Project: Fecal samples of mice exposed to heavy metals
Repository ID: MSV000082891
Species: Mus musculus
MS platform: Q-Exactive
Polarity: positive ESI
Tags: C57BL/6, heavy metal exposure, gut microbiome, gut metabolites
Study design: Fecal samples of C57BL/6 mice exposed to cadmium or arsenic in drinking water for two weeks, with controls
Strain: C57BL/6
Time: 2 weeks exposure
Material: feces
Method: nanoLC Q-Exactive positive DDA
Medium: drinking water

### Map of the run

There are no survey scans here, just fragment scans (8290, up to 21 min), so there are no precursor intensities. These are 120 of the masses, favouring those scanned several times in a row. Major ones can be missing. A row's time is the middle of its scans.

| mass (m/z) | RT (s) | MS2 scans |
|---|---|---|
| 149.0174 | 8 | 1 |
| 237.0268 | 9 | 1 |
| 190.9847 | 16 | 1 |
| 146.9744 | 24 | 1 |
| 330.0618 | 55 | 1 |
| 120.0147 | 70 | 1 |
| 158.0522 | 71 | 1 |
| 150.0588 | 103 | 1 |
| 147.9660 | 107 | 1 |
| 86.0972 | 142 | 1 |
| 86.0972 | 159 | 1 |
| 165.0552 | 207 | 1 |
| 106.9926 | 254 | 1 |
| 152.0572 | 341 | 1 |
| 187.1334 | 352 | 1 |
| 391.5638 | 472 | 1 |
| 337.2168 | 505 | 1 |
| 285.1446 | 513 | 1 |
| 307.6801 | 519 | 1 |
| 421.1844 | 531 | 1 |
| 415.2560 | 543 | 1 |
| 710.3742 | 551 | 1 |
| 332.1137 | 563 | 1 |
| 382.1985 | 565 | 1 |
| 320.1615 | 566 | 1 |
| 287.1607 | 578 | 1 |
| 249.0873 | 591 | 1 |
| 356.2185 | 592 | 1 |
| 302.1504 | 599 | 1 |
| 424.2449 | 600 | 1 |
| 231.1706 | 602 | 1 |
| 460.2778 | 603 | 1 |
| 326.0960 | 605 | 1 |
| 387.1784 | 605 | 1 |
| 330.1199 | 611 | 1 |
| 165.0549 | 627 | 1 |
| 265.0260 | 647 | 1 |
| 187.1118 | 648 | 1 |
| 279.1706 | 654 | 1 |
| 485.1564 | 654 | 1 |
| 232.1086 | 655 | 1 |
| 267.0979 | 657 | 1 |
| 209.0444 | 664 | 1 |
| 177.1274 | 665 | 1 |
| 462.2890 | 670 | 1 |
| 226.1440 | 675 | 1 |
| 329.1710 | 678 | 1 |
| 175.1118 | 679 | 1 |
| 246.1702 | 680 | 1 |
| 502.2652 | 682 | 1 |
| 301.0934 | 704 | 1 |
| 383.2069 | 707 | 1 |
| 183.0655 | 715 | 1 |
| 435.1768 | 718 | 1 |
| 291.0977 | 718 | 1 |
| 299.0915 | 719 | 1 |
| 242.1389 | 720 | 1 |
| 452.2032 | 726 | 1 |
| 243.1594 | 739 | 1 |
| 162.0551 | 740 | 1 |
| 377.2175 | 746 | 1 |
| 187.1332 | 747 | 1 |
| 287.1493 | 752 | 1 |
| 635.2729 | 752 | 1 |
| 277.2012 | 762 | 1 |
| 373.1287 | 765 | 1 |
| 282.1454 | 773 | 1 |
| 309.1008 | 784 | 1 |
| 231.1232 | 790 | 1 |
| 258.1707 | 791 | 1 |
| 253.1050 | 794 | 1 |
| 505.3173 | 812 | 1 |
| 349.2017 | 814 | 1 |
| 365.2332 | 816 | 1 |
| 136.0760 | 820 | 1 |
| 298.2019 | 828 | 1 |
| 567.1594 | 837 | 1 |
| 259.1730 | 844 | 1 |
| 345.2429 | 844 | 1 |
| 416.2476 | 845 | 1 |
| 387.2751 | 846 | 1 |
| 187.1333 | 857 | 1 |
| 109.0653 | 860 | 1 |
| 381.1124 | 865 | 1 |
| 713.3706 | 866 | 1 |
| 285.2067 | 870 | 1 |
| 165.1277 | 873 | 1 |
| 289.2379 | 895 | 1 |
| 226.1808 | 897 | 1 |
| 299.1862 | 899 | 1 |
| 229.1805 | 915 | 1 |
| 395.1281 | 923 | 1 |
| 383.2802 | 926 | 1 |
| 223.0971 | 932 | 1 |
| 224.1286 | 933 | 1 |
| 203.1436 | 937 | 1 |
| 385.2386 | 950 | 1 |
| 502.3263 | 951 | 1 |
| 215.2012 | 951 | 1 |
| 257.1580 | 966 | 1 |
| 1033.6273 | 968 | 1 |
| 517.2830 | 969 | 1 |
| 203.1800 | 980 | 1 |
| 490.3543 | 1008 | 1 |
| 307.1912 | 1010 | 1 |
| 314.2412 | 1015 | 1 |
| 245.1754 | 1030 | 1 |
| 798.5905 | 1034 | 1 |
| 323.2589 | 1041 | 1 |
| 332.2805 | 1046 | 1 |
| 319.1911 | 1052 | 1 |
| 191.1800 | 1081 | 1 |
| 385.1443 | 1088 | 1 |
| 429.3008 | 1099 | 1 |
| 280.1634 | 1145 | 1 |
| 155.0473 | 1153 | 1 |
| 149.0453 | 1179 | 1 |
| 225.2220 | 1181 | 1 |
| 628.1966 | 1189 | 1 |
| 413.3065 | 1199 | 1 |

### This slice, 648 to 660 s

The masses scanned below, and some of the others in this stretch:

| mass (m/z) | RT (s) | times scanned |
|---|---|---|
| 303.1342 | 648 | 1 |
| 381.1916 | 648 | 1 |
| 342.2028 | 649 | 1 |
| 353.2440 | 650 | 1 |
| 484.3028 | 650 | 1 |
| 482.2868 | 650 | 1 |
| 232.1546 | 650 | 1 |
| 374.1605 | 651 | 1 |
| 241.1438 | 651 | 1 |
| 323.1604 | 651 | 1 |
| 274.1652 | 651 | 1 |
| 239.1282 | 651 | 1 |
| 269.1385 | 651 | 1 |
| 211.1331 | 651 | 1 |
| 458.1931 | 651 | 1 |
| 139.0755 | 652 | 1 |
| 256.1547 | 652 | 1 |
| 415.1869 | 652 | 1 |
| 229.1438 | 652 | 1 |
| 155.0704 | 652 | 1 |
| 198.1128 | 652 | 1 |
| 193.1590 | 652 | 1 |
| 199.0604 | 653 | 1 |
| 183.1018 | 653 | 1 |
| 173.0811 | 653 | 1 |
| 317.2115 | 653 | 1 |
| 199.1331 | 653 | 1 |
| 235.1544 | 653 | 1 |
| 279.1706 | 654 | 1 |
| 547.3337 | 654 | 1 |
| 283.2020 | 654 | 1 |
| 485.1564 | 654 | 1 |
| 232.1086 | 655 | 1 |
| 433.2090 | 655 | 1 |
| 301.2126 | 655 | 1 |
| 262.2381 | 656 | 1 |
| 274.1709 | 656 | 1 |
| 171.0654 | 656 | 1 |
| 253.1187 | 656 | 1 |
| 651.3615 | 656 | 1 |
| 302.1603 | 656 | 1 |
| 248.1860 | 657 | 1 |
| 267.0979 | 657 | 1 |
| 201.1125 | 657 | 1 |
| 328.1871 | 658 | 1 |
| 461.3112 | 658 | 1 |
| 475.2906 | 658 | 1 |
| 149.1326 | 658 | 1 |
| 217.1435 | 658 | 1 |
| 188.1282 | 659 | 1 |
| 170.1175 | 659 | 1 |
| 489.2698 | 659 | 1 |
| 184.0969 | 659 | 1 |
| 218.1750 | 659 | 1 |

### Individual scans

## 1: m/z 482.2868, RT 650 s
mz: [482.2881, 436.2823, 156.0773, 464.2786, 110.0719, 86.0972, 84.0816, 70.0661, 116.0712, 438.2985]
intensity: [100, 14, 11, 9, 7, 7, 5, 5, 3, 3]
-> Ion C24H40N3O7+, likely [M+H]+ of C24H39N3O7; structure open.
Assigned peaks: m/z 70.0661 C4H8N+; m/z 84.0816 C5H10N+; m/z 86.0972 C5H12N+; m/z 110.0719 C5H8N3+; m/z 116.0712 C5H10NO2+; m/z 156.0773 C6H10N3O2+; m/z 436.2823 C23H38N3O5+ loss of CH2O2; m/z 438.2985 C23H40N3O5+ loss of CO2; m/z 464.2786 C24H38N3O6+ loss of H2O; m/z 482.2881 precursor

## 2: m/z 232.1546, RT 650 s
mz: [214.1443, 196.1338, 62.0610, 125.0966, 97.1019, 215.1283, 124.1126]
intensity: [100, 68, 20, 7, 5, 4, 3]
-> Ion formula C11H22NO4+; adduct and structure open. Likely class: Hydroxy acids and derivatives.
Assigned peaks: m/z 62.0610 C2H8NO+; m/z 97.1019 C7H13+; m/z 125.0966 C8H13O+; m/z 196.1338 C11H18NO2+ loss of 2 H2O; m/z 214.1443 C11H20NO3+ loss of H2O

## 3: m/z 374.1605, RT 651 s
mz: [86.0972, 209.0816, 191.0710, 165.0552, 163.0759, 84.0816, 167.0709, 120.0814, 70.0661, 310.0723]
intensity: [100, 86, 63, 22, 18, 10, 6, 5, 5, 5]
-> Best ion formula, uncertain: C20H24NO6+.
Assigned peaks: m/z 70.0661 C4H8N+; m/z 84.0816 C5H10N+; m/z 86.0972 C5H12N+; m/z 120.0814 C8H10N+; m/z 163.0759 C10H11O2+; m/z 165.0552 C9H9O3+; m/z 167.0709 C9H11O3+; m/z 191.0710 C11H11O3+; m/z 209.0816 C11H13O4+

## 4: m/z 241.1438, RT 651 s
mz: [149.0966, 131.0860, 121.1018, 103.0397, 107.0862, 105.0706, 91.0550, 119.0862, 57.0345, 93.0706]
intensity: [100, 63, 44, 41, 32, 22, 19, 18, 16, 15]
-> Ion C13H21O4+, likely [M+H]+ of C13H20O4; structure open.
Assigned peaks: m/z 57.0345 C3H5O+; m/z 91.0550 C7H7+; m/z 93.0706 C7H9+; m/z 103.0397 C4H7O3+; m/z 105.0706 C8H9+; m/z 107.0862 C8H11+; m/z 119.0862 C9H11+; m/z 121.1018 C9H13+; m/z 131.0860 C10H11+; m/z 149.0966 C10H13O+ loss of C3H8O3

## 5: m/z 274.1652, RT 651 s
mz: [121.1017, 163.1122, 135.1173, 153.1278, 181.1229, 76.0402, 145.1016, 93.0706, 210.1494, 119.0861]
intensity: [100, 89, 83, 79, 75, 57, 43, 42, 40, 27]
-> Ion C13H24NO5+, likely [M+H]+ of C13H23NO5; structure open. Likely class: Carboxylic acids and derivatives.
Assigned peaks: m/z 76.0402 C2H6NO2+; m/z 93.0706 C7H9+; m/z 119.0861 C9H11+; m/z 121.1017 C9H13+; m/z 135.1173 C10H15+; m/z 145.1016 C11H13+; m/z 153.1278 C10H17O+; m/z 163.1122 C11H15O+; m/z 181.1229 C11H17O2+ loss of C2H7NO3; m/z 210.1494 C12H20NO2+ loss of CH2O2 + H2O

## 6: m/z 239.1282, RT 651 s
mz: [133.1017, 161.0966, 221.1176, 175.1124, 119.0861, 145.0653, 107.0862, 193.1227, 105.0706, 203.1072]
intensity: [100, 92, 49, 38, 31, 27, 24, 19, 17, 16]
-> Ion C13H19O4+, likely [M+H]+ of C13H18O4; structure open.
Assigned peaks: m/z 105.0706 C8H9+; m/z 107.0862 C8H11+; m/z 119.0861 C9H11+; m/z 133.1017 C10H13+; m/z 145.0653 C10H9O+; m/z 161.0966 C11H13O+ loss of C2H6O3; m/z 175.1124 C12H15O+ loss of CH2O2 + H2O; m/z 193.1227 C12H17O2+ loss of CH2O2; m/z 203.1072 C13H15O2+ loss of 2 H2O; m/z 221.1176 C13H17O3+ loss of H2O

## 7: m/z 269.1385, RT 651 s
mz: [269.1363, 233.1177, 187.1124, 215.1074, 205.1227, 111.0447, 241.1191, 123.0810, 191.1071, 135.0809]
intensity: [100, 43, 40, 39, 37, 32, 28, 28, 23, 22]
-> Precursor loses 2 H2O to 233.1177, 3 H2O to 215.1074, CH2O2 + H2O to 205.1227, C6H10O4 to 123.0810. Small ions: 111.0447 C6H7O2+. No confident formula. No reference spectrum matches.

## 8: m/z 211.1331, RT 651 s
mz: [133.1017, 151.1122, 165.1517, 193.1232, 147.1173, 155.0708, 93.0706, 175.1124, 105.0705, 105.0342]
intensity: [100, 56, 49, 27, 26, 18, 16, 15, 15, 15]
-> Likely Jasmonic acid, CCC=CCC1C(=O)CCC1CC(=O)O (C12H18O3, [M+H]+).
Possible structures for C12H18O3 [M+H]+ (probability): Jasmonic acid, CCC=CCC1C(=O)CCC1CC(=O)O, p=80%; not listed, p=20%
Assigned peaks: m/z 93.0706 C7H9+; m/z 105.0342 C7H5O+; m/z 105.0705 C8H9+; m/z 133.1017 C10H13+ loss of C2H6O3; m/z 147.1173 C11H15+ loss of CH2O2 + H2O; m/z 151.1122 C10H15O+ (*C1CCC(=O)C1CC=CCC); m/z 155.0708 C8H11O3+ (*CC1C(=O)CCC1CC(=O)O); m/z 175.1124 C12H15O+ loss of 2 H2O; m/z 193.1232 C12H17O2+ loss of H2O

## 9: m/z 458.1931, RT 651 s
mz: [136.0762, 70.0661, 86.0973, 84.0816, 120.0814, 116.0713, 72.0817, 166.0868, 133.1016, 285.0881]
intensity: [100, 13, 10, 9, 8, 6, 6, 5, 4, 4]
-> Ion C23H28N3O7+, likely [M+H]+ of C23H27N3O7; structure open.
Possible structures for C23H27N3O7 [M+H]+ (probability): Tyr-Glu-Phe, NC(Cc1ccc(O)cc1)C(=O)NC(CCC(=O)O)C(=O)NC(Cc1ccccc1)C(=O)O, p=16%; Tyr-Phe-Glu, NC(Cc1ccc(O)cc1)C(=O)NC(Cc1ccccc1)C(=O)NC(CCC(=O)O)C(=O)O, p=13%; Glu-Tyr-Phe, NC(CCC(=O)O)C(=O)NC(Cc1ccc(O)cc1)C(=O)NC(Cc1ccccc1)C(=O)O, p=9%; not listed, p=62%
Assigned peaks: m/z 70.0661 C4H8N+; m/z 72.0817 C4H10N+; m/z 84.0816 C5H10N+; m/z 86.0973 C5H12N+; m/z 116.0713 C5H10NO2+; m/z 120.0814 C8H10N+; m/z 133.1016 C10H13+; m/z 136.0762 C8H10NO+; m/z 166.0868 C9H12NO2+

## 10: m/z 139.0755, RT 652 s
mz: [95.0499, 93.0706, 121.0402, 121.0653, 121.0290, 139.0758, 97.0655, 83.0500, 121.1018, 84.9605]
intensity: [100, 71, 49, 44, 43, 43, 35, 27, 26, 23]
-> Ion C8H11O2+, likely [M+H]+ of C8H10O2; structure open.
Possible structures for C8H10O2 [M+H]+ (probability): 2-Phenoxyethanol, OCCOc1ccccc1, p=6%; 4-Hydroxyphenylethanol, OCCc1ccc(O)cc1, p=6%; not listed, p=88%
Assigned peaks: m/z 83.0500 C5H7O+ loss of C3H4O; m/z 93.0706 C7H9+ loss of CH2O2; m/z 95.0499 C6H7O+ loss of C2H4O; m/z 97.0655 C6H9O+ loss of C2H2O; m/z 121.0653 C8H9O+ loss of H2O; m/z 139.0758 precursor

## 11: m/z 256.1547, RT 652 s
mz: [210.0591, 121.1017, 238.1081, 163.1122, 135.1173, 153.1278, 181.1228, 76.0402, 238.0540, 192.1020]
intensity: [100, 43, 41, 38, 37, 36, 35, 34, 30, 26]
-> Appears at about the same time as scan 5, and the two masses fit one molecule, C13H23NO5, as [M+H]+ there and [M+H-H2O]+ here. That would make the ion C13H22NO4+.
Assigned peaks: m/z 76.0402 C2H6NO2+; m/z 121.1017 C9H13+; m/z 135.1173 C10H15+; m/z 153.1278 C10H17O+; m/z 163.1122 C11H15O+ loss of C2H7NO3; m/z 181.1228 C11H17O2+ loss of C2H5NO2

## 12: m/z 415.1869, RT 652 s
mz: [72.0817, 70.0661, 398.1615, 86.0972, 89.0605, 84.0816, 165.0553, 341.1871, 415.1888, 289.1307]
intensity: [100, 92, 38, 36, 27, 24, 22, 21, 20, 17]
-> Best ion formula, uncertain: C22H27N2O6+. This scan alone may not settle the call.
Assigned peaks: m/z 70.0661 C4H8N+; m/z 72.0817 C4H10N+; m/z 84.0816 C5H10N+; m/z 86.0972 C5H12N+; m/z 165.0553 C9H9O3+; m/z 341.1871 C20H25N2O3+ loss of C2H2O3; m/z 398.1615 C22H24NO6+ loss of NH3; m/z 415.1888 precursor

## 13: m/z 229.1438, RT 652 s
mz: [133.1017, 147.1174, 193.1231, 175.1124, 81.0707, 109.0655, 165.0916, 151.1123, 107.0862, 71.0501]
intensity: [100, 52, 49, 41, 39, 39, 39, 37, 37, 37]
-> Precursor loses 2 H2O to 193.1231, 3 H2O to 175.1124. Small ions: 109.0655 C7H9O+, 107.0862 C8H11+, 81.0707 C6H9+, 71.0501 C4H7O+. No confident formula. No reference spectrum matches.

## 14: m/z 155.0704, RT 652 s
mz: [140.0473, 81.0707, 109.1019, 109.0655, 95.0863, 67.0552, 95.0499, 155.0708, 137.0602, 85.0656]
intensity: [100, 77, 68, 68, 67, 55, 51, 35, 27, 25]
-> Ion formula C8H11O3+; adduct and structure open.
Assigned peaks: m/z 67.0552 C5H7+ loss of C3H4O3; m/z 81.0707 C6H9+ loss of C2H2O3; m/z 85.0656 C5H9O+ loss of C3H2O2; m/z 95.0499 C6H7O+ loss of C2H4O2; m/z 109.0655 C7H9O+ loss of CH2O2; m/z 137.0602 C8H9O2+ loss of H2O; m/z 140.0473 C7H8O3+•; m/z 155.0708 precursor

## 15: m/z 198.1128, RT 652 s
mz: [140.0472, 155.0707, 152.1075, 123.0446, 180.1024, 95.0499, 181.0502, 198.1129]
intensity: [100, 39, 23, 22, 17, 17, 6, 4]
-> Ion formula C10H16NO3+; adduct and structure open.
Assigned peaks: m/z 95.0499 C6H7O+; m/z 123.0446 C7H7O2+ loss of C3H9NO; m/z 140.0472 C7H8O3+•; m/z 152.1075 C9H14NO+ loss of CH2O2; m/z 155.0707 C8H11O3+ loss of C2H5N; m/z 180.1024 C10H14NO2+ loss of H2O; m/z 198.1129 precursor

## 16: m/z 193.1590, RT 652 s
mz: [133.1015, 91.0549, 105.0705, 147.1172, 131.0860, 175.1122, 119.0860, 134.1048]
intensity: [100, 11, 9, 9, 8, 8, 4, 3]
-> Ion formula C13H21O+; adduct and structure open.
Assigned peaks: m/z 91.0549 C7H7+; m/z 105.0705 C8H9+ loss of C5H12O; m/z 119.0860 C9H11+ loss of C4H10O; m/z 131.0860 C10H11+; m/z 133.1015 C10H13+ loss of C3H8O; m/z 147.1172 C11H15+ loss of C2H6O

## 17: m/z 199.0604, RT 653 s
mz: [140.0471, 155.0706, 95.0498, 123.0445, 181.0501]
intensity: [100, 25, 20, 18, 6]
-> [M+H]+ of Syringic acid (C9H10O5); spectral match. COc1cc(C(=O)O)cc(OC)c1O.
Assigned peaks: m/z 95.0498 C6H7O+; m/z 123.0445 C7H7O2+ loss of C2H4O3; m/z 140.0471 C7H8O3+•; m/z 155.0706 C8H11O3+ loss of CO2; m/z 181.0501 C9H9O4+ loss of H2O

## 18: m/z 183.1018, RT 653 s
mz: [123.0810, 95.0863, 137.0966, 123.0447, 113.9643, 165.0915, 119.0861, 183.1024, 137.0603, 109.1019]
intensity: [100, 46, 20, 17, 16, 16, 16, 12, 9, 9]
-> Ion C10H15O3+, likely [M+H]+ of C10H14O3; structure open.
Assigned peaks: m/z 95.0863 C7H11+ loss of C3H4O3; m/z 109.1019 C8H13+ loss of C2H2O3; m/z 119.0861 C9H11+ loss of CH2O2 + H2O; m/z 123.0447 C7H7O2+ loss of C3H8O; m/z 123.0810 C8H11O+ loss of C2H4O2; m/z 137.0603 C8H9O2+ loss of C2H6O; m/z 137.0966 C9H13O+ loss of CH2O2; m/z 165.0915 C10H13O2+ loss of H2O; m/z 183.1024 precursor

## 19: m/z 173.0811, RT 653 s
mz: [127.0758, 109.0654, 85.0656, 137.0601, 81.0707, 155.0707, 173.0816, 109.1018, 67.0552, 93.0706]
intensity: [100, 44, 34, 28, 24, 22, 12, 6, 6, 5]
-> Ion formula C8H13O4+; adduct and structure open.
Assigned peaks: m/z 67.0552 C5H7+; m/z 81.0707 C6H9+ loss of C2H4O4; m/z 85.0656 C5H9O+ loss of C3H4O3; m/z 93.0706 C7H9+ loss of CH4O4; m/z 109.0654 C7H9O+ loss of CH2O2 + H2O; m/z 127.0758 C7H11O2+ loss of CH2O2; m/z 137.0601 C8H9O2+ loss of 2 H2O; m/z 155.0707 C8H11O3+ loss of H2O; m/z 173.0816 precursor

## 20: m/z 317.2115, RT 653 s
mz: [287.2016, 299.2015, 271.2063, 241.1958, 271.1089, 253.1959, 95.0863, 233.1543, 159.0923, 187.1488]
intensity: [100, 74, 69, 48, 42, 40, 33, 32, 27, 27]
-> Formula only (level 4): ion C20H29O3+; adduct uncertain.
Assigned peaks: m/z 95.0863 C7H11+; m/z 187.1488 C14H19+; m/z 233.1543 C15H21O2+ loss of C5H8O; m/z 241.1958 C18H25+ loss of C2H4O3; m/z 253.1959 C19H25+ loss of CH2O2 + H2O; m/z 271.2063 C19H27O+ loss of CH2O2; m/z 287.2016 C19H27O2+ loss of CH2O; m/z 299.2015 C20H27O2+ loss of H2O

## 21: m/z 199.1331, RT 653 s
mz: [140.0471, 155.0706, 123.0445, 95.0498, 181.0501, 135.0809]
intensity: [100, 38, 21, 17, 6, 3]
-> Best ion formula, uncertain: C11H19O3+. This scan alone may not settle the call.

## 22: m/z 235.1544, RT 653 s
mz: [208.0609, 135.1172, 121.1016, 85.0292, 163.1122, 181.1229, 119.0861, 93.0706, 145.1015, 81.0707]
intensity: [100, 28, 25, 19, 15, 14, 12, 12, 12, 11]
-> Ion C11H23O5+, likely [M+H]+ of C11H22O5; structure open.
Possible structures for C11H22O5 [M+H]+ (probability): 9,10,11-trihydroxyundecanoic acid, O=C(O)CCCCCCCC(O)C(O)CO, p=19%; O=C(O)CC(O)CCCCCCC(O)CO (in silico), p=5%; not listed, p=76%
Assigned peaks: m/z 81.0707 C6H9+; m/z 85.0292 C4H5O2+; m/z 93.0706 C7H9+; m/z 119.0861 C9H11+; m/z 121.1016 C9H13+; m/z 135.1172 C10H15+; m/z 145.1015 C11H13+; m/z 163.1122 C11H15O+; m/z 181.1229 C11H17O2+ loss of 3 H2O

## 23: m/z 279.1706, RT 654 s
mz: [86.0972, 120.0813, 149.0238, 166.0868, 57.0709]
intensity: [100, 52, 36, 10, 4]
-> Tentative: H-Leu-Phe-OH (C15H22N2O3, [M+H]+), CC(C)CC(N)C(=O)NC(Cc1ccccc1)C(=O)O, or a close isomer.
Assigned peaks: m/z 86.0972 C5H12N+; m/z 120.0813 C8H10N+; m/z 149.0238 C8H5O3+; m/z 166.0868 C9H12NO2+

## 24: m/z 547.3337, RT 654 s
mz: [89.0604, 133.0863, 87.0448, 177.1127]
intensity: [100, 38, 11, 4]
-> Likely dodecaethylene glycol, OCCOCCOCCOCCOCCOCCOCCOCCOCCOCCOCCOCCO (C24H50O13, [M+H]+). Likely class: Organooxygen compounds.
Possible structures for C24H50O13 [M+H]+ (probability): dodecaethylene glycol, OCCOCCOCCOCCOCCOCCOCCOCCOCCOCCOCCOCCO, p=84%; not listed, p=16%
Assigned peaks: m/z 87.0448 C4H7O2+; m/z 89.0604 C4H9O2+ (*CCOCCO); m/z 133.0863 C6H13O3+ (*CCOCCOCCO)

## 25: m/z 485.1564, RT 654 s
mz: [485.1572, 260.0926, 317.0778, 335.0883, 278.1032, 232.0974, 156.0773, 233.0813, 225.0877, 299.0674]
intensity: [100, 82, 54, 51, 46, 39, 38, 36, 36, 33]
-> Small ions: 156.0773 C6H10N3O2+. No confident formula. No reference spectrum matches.

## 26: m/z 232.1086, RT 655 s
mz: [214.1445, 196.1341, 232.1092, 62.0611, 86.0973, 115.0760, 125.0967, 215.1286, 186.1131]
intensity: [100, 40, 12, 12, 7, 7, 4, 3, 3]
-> Small ions: 115.0760 C6H11O2+, 86.0973 C5H12N+, 62.0611 C2H8NO+. No confident formula. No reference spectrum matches.

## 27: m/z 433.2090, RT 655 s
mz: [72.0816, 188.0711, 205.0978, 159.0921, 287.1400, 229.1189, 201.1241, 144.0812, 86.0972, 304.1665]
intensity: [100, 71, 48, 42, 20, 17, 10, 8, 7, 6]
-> Tentatively CC(C)C(N)C(=O)NC(CCC(=O)O)C(=O)NC(Cc1c[nH]c2ccccc12)C(=O)O or a related isomer (C21H28N4O6, [M+H]+).
Possible structures for C21H28N4O6 [M+H]+ (probability): CC(C)C(N)C(=O)NC(CCC(=O)O)C(=O)NC(Cc1c[nH]c2ccccc12)C(=O)O, p=17%; CC(C)C(NC(=O)C(N)CCC(=O)O)C(=O)NC(Cc1c[nH]c2ccccc12)C(=O)O, p=7%; not listed, p=76%
Assigned peaks: m/z 72.0816 C4H10N+; m/z 86.0972 C5H12N+; m/z 144.0812 C10H10N+; m/z 159.0921 C10H11N2+; m/z 188.0711 C11H10NO2+; m/z 201.1241 C9H17N2O3+; m/z 205.0978 C11H13N2O2+; m/z 229.1189 C10H17N2O4+; m/z 287.1400 C16H19N2O3+; m/z 304.1665 C16H22N3O3+

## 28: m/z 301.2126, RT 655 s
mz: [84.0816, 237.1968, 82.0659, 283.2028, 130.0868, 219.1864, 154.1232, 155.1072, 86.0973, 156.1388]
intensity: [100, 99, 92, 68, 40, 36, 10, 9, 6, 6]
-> Ion C15H29N2O4+, likely [M+H]+ of C15H28N2O4; structure open.
Assigned peaks: m/z 82.0659 C5H8N+; m/z 84.0816 C5H10N+; m/z 86.0973 C5H12N+; m/z 130.0868 C6H12NO2+; m/z 154.1232 C9H16NO+; m/z 155.1072 C9H15O2+; m/z 156.1388 C9H18NO+; m/z 219.1864 C14H23N2+; m/z 237.1968 C14H25N2O+ loss of CH2O2 + H2O; m/z 283.2028 C15H27N2O3+ loss of H2O

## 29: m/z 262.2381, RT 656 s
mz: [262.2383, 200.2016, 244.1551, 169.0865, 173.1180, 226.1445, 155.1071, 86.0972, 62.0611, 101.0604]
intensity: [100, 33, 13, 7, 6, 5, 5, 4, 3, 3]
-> Best ion formula, uncertain: C14H32NO3+.
Assigned peaks: m/z 62.0611 C2H8NO+; m/z 86.0972 C5H12N+; m/z 101.0604 C5H9O2+; m/z 200.2016 C12H26NO+ loss of C2H6O2; m/z 262.2383 precursor

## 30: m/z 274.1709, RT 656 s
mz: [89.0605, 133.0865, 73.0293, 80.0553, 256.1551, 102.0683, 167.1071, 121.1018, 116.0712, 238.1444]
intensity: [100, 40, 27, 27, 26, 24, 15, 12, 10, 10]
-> Small ions: 73.0293 C3H5O2+. No confident formula. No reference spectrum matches.

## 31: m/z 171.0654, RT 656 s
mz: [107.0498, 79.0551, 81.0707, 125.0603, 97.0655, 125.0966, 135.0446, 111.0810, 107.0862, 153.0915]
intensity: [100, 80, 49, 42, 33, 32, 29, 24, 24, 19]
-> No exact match. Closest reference: Hydroxyphenyllactic acid, O=C(O)C(O)Cc1ccc(O)cc1 ([M+H]+ 183.0652), shifted by -12.0000 (-C). Likely C8H10O4, observed as [M+H]+. The link is tentative.
Assigned peaks: m/z 79.0551 C6H7+ loss of C2H4O4; m/z 81.0707 C6H9+ loss of C2H2O4; m/z 97.0655 C6H9O+ loss of C2H2O3; m/z 107.0498 C7H7O+ loss of CH2O2 + H2O; m/z 125.0603 C7H9O2+ loss of CH2O2; m/z 135.0446 C8H7O2+ loss of 2 H2O

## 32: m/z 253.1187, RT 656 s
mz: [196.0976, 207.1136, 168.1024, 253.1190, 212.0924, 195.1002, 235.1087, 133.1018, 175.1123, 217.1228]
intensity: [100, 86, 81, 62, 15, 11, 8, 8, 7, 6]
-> Ion C12H17N2O4+, likely [M+H]+ of C12H16N2O4; structure open.
Possible structures for C12H16N2O4 [M+H]+ (probability): CCCCc1cnc(C(=O)NCC(=O)O)c(O)c1 (in silico), p=11%; CC(O)CCc1ccc(C(=O)NCC(=O)O)nc1 (in silico), p=3%; not listed, p=86%
Assigned peaks: m/z 133.1018 C10H13+; m/z 168.1024 C9H14NO2+ loss of C3H3NO2; m/z 196.0976 C10H14NO3+ loss of C2H3NO; m/z 207.1136 C11H15N2O2+ loss of CH2O2; m/z 212.0924 C10H14NO4+ loss of C2H3N; m/z 235.1087 C12H15N2O3+ loss of H2O; m/z 253.1190 precursor

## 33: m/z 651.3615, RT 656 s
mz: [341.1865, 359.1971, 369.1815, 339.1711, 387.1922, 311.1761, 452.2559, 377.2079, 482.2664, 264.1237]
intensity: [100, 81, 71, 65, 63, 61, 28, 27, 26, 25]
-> Ion C32H51N4O10+, likely [M+H]+ of C32H50N4O10; structure open.
Possible structures for C32H50N4O10 [M+H]+ (probability): CC(C)CC(NC(=O)C(Cc1ccccc1)NCC(=O)C(O)C(O)C(O)CO)C(=O)NC(CC(C)C)C(=O)N1CCCC1C(=O)O (in silico), p=18%; not listed, p=82%
Assigned peaks: m/z 264.1237 C14H18NO4+; m/z 311.1761 C19H23N2O2+; m/z 339.1711 C20H23N2O3+; m/z 341.1865 C20H25N2O3+; m/z 359.1971 C20H27N2O4+; m/z 369.1815 C21H25N2O4+; m/z 377.2079 C20H29N2O5+; m/z 387.1922 C21H27N2O5+; m/z 452.2559 C23H36N2O7+•; m/z 482.2664 C24H38N2O8+•

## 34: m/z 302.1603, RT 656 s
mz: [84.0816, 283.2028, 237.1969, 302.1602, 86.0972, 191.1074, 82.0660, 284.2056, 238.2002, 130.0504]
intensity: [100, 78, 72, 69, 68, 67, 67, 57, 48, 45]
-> Best ion formula, uncertain: C14H24NO6+.
Assigned peaks: m/z 82.0660 C5H8N+; m/z 84.0816 C5H10N+; m/z 86.0972 C5H12N+; m/z 130.0504 C5H8NO3+; m/z 191.1074 C12H15O2+; m/z 302.1602 precursor

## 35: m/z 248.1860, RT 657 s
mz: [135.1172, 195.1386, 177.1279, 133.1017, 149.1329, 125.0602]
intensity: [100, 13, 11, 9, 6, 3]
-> Ion formula C12H26NO4+; adduct and structure open.
Assigned peaks: m/z 133.1017 C10H13+; m/z 135.1172 C10H15+; m/z 149.1329 C11H17+; m/z 177.1279 C12H17O+; m/z 195.1386 C12H19O2+ loss of 2 H2O + NH3

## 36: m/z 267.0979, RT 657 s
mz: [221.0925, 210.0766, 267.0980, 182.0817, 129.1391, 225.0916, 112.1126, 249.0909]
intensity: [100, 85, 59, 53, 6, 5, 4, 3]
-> Ion C12H15N2O5+, likely [M+H]+ of C12H14N2O5; structure open. Likely class: Carboxylic acids and derivatives.
Possible structures for C12H14N2O5 [M+H]+ (probability): O=C(O)CCCc1ccc(C(=O)NCC(=O)O)nc1 (in silico), p=19%; not listed, p=81%
Assigned peaks: m/z 182.0817 C9H12NO3+ loss of C3H3NO2; m/z 210.0766 C10H12NO4+ loss of C2H3NO; m/z 221.0925 C11H13N2O3+ loss of CH2O2; m/z 267.0980 precursor

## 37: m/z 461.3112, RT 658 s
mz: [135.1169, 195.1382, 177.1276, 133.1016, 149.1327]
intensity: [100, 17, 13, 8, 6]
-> Best ion formula, uncertain: C24H45O8+.
Assigned peaks: m/z 133.1016 C10H13+; m/z 135.1169 C10H15+; m/z 149.1327 C11H17+; m/z 177.1276 C12H17O+; m/z 195.1382 C12H19O2+

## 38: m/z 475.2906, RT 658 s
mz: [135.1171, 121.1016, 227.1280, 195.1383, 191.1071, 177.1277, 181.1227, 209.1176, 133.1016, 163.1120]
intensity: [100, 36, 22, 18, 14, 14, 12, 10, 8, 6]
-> Best ion formula, uncertain: C24H43O9+. This ion alone may not settle the call.
Assigned peaks: m/z 121.1016 C9H13+; m/z 133.1016 C10H13+; m/z 135.1171 C10H15+; m/z 163.1120 C11H15O+; m/z 177.1277 C12H17O+; m/z 181.1227 C11H17O2+; m/z 191.1071 C12H15O2+; m/z 195.1383 C12H19O2+; m/z 209.1176 C12H17O3+; m/z 227.1280 C12H19O4+

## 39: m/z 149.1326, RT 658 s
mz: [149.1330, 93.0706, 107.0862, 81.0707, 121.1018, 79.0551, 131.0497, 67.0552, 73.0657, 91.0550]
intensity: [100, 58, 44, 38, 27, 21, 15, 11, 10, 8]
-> Ion formula C11H17+; adduct and structure open.
Assigned peaks: m/z 67.0552 C5H7+ loss of C6H10; m/z 79.0551 C6H7+ loss of C5H10; m/z 81.0707 C6H9+ loss of C5H8; m/z 91.0550 C7H7+ loss of C4H10; m/z 93.0706 C7H9+ loss of C4H8; m/z 107.0862 C8H11+ loss of C3H6; m/z 121.1018 C9H13+ loss of C2H4; m/z 149.1330 precursor

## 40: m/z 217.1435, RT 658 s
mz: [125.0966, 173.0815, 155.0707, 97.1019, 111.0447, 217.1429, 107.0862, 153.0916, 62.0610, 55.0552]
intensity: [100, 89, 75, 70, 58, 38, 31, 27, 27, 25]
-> Tentatively 10-Methoxy-10-oxodecanoic acid, COC(=O)CCCCCCCCC(=O)O or a related isomer (C11H20O4, [M+H]+).
Assigned peaks: m/z 55.0552 C4H7+; m/z 97.1019 C7H13+; m/z 107.0862 C8H11+; m/z 111.0447 C6H7O2+; m/z 125.0966 C8H13O+ loss of C3H8O3; m/z 153.0916 C9H13O2+; m/z 155.0707 C8H11O3+; m/z 173.0815 C8H13O4+ loss of C3H8; m/z 217.1429 precursor

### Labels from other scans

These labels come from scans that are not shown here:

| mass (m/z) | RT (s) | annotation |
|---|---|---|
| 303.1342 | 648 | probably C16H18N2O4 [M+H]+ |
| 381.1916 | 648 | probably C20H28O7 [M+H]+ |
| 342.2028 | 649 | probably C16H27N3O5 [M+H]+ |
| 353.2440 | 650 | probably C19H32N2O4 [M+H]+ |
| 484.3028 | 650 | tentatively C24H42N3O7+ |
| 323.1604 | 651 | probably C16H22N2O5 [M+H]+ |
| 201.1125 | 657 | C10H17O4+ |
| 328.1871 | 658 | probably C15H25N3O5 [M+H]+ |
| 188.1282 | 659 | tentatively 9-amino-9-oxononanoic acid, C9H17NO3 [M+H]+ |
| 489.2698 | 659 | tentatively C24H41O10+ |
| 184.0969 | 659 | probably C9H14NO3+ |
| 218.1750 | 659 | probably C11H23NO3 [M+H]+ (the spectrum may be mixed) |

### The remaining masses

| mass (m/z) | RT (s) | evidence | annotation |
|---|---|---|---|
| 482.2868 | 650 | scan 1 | probably C24H39N3O7 [M+H]+ |
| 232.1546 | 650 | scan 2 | C11H22NO4+ |
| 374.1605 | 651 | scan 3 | tentatively C20H24NO6+ |
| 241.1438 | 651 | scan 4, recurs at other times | probably C13H20O4 [M+H]+ (perhaps background, or a peak's tail) |
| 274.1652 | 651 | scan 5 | probably C13H23NO5 [M+H]+ |
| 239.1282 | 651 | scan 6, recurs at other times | probably C13H18O4 [M+H]+ (perhaps background, or a peak's tail) |
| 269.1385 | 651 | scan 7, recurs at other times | no label (perhaps background, or a peak's tail) |
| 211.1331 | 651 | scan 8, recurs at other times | likely Jasmonic acid, C12H18O3 [M+H]+ (perhaps background, or a peak's tail) |
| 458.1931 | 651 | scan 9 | probably C23H27N3O7 [M+H]+ |
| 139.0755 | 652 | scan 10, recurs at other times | probably C8H10O2 [M+H]+ (perhaps background, or a peak's tail) |
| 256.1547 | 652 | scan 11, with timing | probably [M+H-H2O]+ of the molecule that gives 274.1652 (C13H23NO5) |
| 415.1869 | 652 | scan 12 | tentatively C22H27N2O6+ |
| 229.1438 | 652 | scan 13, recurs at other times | no label (perhaps background, or a peak's tail) |
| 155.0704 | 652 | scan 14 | C8H11O3+ |
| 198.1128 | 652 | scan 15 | C10H16NO3+ |
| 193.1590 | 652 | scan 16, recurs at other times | C13H21O+ (perhaps background, or a peak's tail) |
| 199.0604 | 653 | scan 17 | putatively Syringic acid, C9H10O5 [M+H]+ |
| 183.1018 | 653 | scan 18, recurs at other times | probably C10H14O3 [M+H]+ (perhaps background, or a peak's tail) |
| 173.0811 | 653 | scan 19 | C8H13O4+ |
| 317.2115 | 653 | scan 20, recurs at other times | C20H29O3+ (perhaps background, or a peak's tail) |
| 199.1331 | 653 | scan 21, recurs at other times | tentatively C11H19O3+ (perhaps background, or a peak's tail) |
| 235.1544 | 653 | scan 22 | probably C11H22O5 [M+H]+ |
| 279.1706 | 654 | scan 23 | tentatively H-Leu-Phe-OH or an isomer, C15H22N2O3 [M+H]+ |
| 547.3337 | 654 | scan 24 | likely dodecaethylene glycol, C24H50O13 [M+H]+, usually a lab contaminant |
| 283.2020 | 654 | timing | probably [M+H-H2O]+ of the molecule that gives 301.2126 (C15H28N2O4) |
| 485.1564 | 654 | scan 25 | no label |
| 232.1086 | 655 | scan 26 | no label |
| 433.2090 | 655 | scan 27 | tentatively CC(C)C(N)C(=O)NC(CCC(=O)O)C(=O)NC(Cc1c[nH]c2ccccc12)C(=O)O or an isomer, C21H28N4O6 [M+H]+ |
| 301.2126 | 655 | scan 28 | probably C15H28N2O4 [M+H]+ |
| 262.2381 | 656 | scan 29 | tentatively C14H32NO3+ |
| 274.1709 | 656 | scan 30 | no label |
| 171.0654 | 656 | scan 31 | probably C8H10O4 [M+H]+ |
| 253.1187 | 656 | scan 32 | probably C12H16N2O4 [M+H]+ |
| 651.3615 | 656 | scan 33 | probably C32H50N4O10 [M+H]+ |
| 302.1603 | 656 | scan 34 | tentatively C14H24NO6+ |
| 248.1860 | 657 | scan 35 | C12H26NO4+ |
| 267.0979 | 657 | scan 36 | probably C12H14N2O5 [M+H]+ |
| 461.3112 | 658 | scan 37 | tentatively C24H45O8+ |
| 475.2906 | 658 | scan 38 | tentatively C24H43O9+ |
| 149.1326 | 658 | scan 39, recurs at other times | C11H17+ (perhaps background, or a peak's tail) |
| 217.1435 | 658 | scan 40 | tentatively 10-Methoxy-10-oxodecanoic acid or an isomer, C11H20O4 [M+H]+, usually a lab contaminant |
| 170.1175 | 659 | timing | probably [M+H-H2O]+ of the molecule that gives 188.1282 (tentatively 9-amino-9-oxononanoic acid) |

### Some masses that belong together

- At 651 s, 2 masses probably come from one molecule, C13H23NO5: 274.1652 [M+H]+ and 256.1547 [M+H-H2O]+.
- At 655 s, 2 masses probably come from one molecule, C15H28N2O4: 301.2126 [M+H]+ and 283.2020 [M+H-H2O]+.
- At 659 s, 2 masses probably come from one molecule, tentatively 9-amino-9-oxononanoic acid (C9H17NO3): 188.1282 [M+H]+ and 170.1175 [M+H-H2O]+.